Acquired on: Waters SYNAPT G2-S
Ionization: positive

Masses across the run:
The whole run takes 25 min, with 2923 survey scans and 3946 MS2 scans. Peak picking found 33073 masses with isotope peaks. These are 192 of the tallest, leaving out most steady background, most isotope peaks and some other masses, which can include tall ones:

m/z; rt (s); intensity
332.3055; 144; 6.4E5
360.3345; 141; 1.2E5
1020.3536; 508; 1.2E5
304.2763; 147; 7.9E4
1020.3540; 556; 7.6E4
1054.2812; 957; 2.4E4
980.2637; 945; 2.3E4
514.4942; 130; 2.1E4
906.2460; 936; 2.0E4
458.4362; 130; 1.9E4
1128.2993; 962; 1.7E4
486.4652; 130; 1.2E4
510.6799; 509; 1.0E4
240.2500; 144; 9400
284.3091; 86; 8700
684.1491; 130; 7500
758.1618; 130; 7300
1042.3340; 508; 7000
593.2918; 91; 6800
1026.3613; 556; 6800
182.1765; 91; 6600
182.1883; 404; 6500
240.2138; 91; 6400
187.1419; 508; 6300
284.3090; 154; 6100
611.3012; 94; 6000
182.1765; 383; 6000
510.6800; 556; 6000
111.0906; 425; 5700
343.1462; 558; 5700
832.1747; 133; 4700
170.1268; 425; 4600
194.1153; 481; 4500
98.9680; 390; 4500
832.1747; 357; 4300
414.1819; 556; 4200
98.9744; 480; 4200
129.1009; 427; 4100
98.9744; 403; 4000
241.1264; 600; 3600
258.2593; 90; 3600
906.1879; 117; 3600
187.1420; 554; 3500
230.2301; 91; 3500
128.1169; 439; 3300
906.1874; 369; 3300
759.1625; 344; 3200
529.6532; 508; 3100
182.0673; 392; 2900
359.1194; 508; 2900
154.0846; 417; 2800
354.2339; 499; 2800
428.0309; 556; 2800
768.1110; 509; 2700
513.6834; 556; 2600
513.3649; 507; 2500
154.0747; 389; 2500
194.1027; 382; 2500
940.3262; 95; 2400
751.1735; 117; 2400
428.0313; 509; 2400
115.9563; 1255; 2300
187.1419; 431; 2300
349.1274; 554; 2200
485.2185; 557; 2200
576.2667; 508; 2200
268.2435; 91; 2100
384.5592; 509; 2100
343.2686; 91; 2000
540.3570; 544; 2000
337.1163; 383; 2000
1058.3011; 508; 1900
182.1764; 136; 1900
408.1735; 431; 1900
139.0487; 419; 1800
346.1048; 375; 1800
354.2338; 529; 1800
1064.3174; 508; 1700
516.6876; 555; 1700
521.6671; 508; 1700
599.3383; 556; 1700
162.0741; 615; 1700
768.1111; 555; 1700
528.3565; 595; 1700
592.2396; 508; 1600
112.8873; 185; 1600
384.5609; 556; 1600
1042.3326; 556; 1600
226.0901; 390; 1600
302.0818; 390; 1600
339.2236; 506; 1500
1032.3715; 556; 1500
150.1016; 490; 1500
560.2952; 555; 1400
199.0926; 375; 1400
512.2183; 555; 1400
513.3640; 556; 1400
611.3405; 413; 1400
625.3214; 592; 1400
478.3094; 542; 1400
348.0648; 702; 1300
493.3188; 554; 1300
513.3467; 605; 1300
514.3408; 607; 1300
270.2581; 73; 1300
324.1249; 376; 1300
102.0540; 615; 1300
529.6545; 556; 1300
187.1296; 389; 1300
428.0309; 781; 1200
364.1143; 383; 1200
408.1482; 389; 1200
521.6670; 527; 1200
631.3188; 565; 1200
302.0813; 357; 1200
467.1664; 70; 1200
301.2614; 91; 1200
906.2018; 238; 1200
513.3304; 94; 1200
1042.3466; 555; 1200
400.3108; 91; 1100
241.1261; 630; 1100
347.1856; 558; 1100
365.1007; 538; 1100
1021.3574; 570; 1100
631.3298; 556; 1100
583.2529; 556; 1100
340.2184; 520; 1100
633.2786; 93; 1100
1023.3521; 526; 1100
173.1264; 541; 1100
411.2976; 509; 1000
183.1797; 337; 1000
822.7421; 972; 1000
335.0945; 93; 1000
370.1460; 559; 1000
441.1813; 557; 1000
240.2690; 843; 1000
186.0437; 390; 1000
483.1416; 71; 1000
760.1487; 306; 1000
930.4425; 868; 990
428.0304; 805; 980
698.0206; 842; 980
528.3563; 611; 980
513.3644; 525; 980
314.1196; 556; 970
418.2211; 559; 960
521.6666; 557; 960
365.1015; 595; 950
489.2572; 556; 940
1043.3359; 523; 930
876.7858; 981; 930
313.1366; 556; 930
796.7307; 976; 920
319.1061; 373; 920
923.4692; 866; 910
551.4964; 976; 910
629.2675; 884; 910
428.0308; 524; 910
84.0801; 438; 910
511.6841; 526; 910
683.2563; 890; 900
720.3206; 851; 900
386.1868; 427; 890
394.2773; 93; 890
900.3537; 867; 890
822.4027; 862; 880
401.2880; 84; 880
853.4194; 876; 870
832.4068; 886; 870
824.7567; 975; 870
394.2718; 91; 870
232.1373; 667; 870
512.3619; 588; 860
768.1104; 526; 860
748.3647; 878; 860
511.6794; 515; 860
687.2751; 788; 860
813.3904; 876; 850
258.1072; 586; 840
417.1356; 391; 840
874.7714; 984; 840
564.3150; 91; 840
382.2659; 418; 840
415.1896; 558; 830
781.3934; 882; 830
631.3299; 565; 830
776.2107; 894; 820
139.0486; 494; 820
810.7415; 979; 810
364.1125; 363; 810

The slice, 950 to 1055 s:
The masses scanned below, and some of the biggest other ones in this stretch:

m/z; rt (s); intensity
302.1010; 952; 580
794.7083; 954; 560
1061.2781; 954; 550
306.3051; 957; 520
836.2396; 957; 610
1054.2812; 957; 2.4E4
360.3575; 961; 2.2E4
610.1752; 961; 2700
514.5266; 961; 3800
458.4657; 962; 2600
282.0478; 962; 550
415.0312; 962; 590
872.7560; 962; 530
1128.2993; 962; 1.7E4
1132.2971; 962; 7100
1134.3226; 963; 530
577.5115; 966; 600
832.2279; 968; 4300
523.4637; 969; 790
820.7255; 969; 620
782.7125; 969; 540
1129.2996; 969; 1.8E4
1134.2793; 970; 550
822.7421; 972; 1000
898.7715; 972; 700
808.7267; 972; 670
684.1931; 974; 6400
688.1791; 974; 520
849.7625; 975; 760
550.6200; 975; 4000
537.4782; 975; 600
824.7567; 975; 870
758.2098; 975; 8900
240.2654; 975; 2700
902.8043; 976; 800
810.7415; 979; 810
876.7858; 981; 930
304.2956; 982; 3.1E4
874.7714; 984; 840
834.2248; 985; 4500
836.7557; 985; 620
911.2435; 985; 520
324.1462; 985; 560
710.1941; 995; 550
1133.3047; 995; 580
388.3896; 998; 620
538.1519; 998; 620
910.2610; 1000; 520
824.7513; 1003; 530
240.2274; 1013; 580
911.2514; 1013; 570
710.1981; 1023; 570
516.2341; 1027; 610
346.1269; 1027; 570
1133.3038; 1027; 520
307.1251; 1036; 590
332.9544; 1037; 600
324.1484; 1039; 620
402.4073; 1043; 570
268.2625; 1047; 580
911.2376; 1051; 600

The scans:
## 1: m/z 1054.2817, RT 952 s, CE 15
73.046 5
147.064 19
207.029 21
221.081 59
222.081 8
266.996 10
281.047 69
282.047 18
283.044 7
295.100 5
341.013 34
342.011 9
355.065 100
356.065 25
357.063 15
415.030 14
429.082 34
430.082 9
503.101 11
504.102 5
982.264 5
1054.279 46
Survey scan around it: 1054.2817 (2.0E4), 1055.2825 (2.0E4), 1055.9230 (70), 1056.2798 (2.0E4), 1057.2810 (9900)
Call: Likely siloxane background ion. This scan alone may not settle the call.

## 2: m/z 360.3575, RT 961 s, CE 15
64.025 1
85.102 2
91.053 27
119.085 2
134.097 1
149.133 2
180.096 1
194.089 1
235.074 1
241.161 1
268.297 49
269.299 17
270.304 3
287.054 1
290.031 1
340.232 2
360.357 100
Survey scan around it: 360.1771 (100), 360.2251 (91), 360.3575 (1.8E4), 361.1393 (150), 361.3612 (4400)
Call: [M]+ of C25H46N; probably Cetalkonium, CCCCCCCCCCCCCCCC[N+](C)(C)Cc1ccccc1 or a near isomer. Likely class: Benzene and substituted derivatives. This scan alone may not settle the call.
Annotated peaks:
m/z 91.053 C7H7+
m/z 268.297 C18H38N+ loss of C7H8
m/z 360.357 precursor

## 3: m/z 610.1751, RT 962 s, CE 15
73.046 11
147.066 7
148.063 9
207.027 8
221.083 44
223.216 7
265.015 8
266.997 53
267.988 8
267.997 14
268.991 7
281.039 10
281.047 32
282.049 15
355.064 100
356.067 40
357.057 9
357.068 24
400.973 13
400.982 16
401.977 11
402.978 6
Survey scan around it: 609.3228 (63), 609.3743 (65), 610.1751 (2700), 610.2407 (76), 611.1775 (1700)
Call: Likely siloxane background ion.

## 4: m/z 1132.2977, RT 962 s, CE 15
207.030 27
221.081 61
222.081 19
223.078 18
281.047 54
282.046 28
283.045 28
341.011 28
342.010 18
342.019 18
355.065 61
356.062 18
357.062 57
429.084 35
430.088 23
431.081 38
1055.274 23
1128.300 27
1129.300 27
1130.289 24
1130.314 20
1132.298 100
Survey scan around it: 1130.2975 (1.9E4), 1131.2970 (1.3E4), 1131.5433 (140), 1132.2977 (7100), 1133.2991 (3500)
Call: Likely siloxane background ion. This scan alone may not settle the call.

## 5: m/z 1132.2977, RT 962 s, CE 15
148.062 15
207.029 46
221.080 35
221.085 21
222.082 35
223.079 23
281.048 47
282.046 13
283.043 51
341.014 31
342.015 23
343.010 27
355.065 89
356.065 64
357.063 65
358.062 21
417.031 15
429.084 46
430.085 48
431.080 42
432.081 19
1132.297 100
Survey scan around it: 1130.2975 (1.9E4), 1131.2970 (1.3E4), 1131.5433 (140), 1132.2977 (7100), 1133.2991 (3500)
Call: Likely siloxane background ion. This scan alone may not settle the call.

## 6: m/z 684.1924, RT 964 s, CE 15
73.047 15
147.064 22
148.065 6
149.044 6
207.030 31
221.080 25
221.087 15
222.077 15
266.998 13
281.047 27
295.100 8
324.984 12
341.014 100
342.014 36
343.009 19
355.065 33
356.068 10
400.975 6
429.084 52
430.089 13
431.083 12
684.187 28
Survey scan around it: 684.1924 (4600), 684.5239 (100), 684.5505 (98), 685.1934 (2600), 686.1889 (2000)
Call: Likely siloxane background ion. This scan alone may not settle the call.

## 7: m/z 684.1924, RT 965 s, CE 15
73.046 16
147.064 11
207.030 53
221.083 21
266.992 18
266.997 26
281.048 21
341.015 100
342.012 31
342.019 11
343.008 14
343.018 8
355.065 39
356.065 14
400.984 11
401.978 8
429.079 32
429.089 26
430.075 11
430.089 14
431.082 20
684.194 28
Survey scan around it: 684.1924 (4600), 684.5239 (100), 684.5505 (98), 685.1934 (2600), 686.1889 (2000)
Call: Likely siloxane background ion. This scan alone may not settle the call.

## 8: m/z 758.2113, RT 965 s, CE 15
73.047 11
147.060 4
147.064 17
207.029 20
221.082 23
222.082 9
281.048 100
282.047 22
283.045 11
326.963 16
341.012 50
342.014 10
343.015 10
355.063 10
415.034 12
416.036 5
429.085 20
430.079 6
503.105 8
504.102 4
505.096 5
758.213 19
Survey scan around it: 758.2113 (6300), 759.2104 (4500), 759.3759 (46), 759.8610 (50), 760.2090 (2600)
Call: Likely siloxane background ion.

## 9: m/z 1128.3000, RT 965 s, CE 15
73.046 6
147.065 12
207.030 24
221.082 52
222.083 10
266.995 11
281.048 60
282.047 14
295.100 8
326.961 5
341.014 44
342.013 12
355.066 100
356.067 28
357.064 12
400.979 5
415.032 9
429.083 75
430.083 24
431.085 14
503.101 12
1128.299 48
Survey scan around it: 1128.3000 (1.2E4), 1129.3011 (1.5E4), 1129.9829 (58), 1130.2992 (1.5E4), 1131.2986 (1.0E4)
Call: Likely siloxane background ion. This scan alone may not settle the call.

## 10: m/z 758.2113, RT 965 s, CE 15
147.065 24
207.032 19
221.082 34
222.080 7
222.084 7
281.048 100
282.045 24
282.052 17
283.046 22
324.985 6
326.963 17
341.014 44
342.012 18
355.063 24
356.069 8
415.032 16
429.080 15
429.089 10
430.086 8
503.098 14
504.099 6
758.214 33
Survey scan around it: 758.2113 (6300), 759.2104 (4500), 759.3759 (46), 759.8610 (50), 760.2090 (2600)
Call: Likely siloxane background ion.

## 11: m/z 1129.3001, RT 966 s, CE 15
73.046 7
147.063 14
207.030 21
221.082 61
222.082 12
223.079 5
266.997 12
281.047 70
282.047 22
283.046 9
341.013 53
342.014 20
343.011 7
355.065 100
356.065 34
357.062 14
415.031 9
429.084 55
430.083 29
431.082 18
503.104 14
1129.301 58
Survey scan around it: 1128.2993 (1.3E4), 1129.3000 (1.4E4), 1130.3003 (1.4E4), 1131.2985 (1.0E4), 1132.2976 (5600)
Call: Likely siloxane background ion.

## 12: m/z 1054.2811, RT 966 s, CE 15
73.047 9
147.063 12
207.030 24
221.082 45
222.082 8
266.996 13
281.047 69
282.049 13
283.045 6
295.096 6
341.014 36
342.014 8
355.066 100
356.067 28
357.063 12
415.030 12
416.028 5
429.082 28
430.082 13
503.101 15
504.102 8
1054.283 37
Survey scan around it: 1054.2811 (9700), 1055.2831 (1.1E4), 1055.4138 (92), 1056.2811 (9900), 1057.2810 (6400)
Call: Likely siloxane background ion. This scan alone may not settle the call.

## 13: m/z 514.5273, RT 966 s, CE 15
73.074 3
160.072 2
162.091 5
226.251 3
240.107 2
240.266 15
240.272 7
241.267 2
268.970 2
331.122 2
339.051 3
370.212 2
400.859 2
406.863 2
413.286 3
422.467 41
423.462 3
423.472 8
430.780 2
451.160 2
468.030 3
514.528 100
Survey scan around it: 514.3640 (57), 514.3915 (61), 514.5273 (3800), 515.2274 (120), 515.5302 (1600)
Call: Ion C36H68N+, likely [M]+ of C36H68N; structure open. This scan alone may not settle the call.
Annotated peaks:
m/z 226.251 C15H32N+
m/z 240.266 C16H34N+
m/z 422.467 C29H60N+ loss of C7H8
m/z 514.528 precursor
Candidates for C36H68N [M]+, with the chance of each:
0.26 benzyl-methyl-di(tetradecyl)azanium, CCCCCCCCCCCCCC[N+](C)(CCCCCCCCCCCCCC)Cc1ccccc1
0.04 CCCCCCCCCCCCCCC[N+](C)(CCCCCCCCCCCCC)Cc1ccccc1 (in silico)
0.70 other

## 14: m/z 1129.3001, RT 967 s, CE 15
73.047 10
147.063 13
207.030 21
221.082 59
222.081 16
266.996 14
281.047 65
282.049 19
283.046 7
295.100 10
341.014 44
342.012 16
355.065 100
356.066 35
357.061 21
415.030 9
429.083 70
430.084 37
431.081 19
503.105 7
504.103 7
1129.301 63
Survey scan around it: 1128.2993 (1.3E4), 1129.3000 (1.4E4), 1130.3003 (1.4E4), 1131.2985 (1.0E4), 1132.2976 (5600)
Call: Likely siloxane background ion.

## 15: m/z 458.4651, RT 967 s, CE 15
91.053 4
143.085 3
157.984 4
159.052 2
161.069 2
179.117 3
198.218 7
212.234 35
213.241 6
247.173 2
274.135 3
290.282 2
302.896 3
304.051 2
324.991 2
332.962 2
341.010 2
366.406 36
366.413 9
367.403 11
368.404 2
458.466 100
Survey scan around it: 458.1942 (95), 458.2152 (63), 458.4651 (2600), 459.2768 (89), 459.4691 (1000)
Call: Best ion formula, uncertain: C32H60N+. This scan alone may not settle the call.
Annotated peaks:
m/z 91.053 C7H7+
m/z 212.234 C14H30N+
m/z 290.282 C20H36N+
m/z 366.406 C25H52N+ loss of C7H8
m/z 458.466 precursor
Candidates for C32H60N [M]+, with the chance of each:
0.32 benzyl-didodecyl-methylazanium, CCCCCCCCCCCC[N+](C)(CCCCCCCCCCCC)Cc1ccccc1
0.03 benzyl-propyl-di(undecyl)azanium, CCCCCCCCCCC[N+](CCC)(CCCCCCCCCCC)Cc1ccccc1
0.65 other

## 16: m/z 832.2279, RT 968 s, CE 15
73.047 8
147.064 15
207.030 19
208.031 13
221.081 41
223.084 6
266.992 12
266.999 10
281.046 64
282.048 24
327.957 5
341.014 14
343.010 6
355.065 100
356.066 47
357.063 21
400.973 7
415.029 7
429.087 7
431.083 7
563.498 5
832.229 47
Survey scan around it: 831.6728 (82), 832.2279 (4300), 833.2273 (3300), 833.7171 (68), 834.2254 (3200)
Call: Likely siloxane background ion. This scan alone may not settle the call.

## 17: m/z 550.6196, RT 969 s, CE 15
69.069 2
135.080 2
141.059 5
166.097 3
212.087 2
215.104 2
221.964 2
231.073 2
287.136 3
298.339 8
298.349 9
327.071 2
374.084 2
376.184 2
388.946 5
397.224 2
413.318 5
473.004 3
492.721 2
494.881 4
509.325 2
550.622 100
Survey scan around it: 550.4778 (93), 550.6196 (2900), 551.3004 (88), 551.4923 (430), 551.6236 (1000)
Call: Low-mass fragments fit 69.069 C5H9+.

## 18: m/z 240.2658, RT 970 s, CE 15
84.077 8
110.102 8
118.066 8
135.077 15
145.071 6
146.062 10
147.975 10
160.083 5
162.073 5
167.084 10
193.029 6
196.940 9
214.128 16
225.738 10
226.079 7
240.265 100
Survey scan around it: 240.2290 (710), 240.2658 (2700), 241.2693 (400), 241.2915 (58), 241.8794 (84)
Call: The ion is C16H34N+. May be an in-source fragment.

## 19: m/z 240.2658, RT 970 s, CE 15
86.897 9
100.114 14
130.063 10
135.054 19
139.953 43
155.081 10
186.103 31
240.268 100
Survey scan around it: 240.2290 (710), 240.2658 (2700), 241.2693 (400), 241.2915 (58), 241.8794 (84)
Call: The ion is C16H34N+. May be an in-source fragment.

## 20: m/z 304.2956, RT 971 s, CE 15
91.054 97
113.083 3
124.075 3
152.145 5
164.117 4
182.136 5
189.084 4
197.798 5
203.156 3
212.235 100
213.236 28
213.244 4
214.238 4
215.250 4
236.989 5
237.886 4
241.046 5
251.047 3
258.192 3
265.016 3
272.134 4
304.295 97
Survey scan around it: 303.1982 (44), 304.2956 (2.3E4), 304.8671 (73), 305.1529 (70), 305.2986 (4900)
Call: [M]+ of C21H38N; probably Benzododecinium, CCCCCCCCCCCC[N+](C)(C)Cc1ccccc1 or a near isomer. Likely class: Benzene and substituted derivatives. This scan alone may not settle the call.
Annotated peaks:
m/z 91.054 C7H7+
m/z 212.235 C14H30N+ loss of C7H8

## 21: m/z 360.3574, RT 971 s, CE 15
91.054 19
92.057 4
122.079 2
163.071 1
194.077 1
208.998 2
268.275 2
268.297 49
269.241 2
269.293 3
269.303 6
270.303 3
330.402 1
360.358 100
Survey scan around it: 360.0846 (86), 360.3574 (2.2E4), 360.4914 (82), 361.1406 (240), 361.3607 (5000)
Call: [M]+ of C25H46N; probably Cetalkonium, CCCCCCCCCCCCCCCC[N+](C)(C)Cc1ccccc1 or a near isomer. Likely class: Benzene and substituted derivatives. This scan alone may not settle the call.
Annotated peaks:
m/z 91.054 C7H7+
m/z 268.297 C18H38N+ loss of C7H8
m/z 360.358 precursor

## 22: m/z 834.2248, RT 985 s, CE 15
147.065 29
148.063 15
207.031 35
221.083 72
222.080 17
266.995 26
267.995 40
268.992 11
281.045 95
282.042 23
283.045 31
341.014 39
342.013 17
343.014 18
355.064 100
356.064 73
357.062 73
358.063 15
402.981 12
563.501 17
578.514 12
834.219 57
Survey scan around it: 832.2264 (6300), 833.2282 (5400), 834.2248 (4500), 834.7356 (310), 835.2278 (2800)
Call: Likely siloxane background ion.

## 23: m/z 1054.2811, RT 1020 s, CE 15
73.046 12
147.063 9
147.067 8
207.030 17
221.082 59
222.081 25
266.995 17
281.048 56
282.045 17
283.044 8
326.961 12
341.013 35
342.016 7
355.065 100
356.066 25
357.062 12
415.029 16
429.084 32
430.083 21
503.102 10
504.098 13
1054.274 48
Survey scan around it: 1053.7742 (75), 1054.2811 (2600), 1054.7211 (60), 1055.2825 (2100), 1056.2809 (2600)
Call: Likely siloxane background ion. This scan alone may not settle the call.

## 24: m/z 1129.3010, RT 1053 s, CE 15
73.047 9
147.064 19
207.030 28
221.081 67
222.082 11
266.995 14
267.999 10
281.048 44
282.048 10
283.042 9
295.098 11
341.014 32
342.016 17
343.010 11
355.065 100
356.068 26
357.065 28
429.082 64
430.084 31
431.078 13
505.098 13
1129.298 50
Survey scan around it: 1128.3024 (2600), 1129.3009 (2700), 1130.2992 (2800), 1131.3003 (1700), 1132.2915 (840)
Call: Likely siloxane background ion.

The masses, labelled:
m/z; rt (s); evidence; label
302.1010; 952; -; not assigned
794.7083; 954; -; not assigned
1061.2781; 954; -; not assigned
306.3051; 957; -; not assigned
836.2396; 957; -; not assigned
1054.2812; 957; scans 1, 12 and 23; probably a siloxane background ion
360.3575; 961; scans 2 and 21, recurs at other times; likely Cetalkonium or an isomer, C25H46N [M]+, usually a lab contaminant (perhaps background, or a peak's tail)
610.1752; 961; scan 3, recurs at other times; probably a siloxane background ion (perhaps background, or a peak's tail)
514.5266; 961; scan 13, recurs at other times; probably C36H68N [M]+ (perhaps background, or a peak's tail)
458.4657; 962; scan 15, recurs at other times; tentatively C32H60N+ (perhaps background, or a peak's tail)
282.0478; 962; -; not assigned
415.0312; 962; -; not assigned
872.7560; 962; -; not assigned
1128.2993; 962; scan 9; probably a siloxane background ion
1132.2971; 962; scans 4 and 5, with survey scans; probably an isotope peak of 1131.2982
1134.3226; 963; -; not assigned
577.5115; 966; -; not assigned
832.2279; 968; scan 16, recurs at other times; probably a siloxane background ion (perhaps background, or a peak's tail)
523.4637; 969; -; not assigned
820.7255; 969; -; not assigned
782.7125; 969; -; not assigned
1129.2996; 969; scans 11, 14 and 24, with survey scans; probably an isotope peak of 1128.2993
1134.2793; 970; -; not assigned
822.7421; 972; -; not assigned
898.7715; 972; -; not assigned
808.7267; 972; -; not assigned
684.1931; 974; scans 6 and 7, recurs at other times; probably a siloxane background ion (perhaps background, or a peak's tail)
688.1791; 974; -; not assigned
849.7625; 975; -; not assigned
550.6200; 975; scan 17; not assigned
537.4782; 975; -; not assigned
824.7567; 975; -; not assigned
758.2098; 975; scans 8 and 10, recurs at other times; probably a siloxane background ion (perhaps background, or a peak's tail)
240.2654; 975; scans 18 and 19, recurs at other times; probably C16H34N+ (perhaps background, or a peak's tail)
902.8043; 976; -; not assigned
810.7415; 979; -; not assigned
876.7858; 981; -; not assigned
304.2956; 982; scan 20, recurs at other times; likely Benzododecinium or an isomer, C21H38N [M]+, usually a lab contaminant (perhaps background, or a peak's tail)
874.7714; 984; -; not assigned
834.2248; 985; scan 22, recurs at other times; probably a siloxane background ion (perhaps background, or a peak's tail)
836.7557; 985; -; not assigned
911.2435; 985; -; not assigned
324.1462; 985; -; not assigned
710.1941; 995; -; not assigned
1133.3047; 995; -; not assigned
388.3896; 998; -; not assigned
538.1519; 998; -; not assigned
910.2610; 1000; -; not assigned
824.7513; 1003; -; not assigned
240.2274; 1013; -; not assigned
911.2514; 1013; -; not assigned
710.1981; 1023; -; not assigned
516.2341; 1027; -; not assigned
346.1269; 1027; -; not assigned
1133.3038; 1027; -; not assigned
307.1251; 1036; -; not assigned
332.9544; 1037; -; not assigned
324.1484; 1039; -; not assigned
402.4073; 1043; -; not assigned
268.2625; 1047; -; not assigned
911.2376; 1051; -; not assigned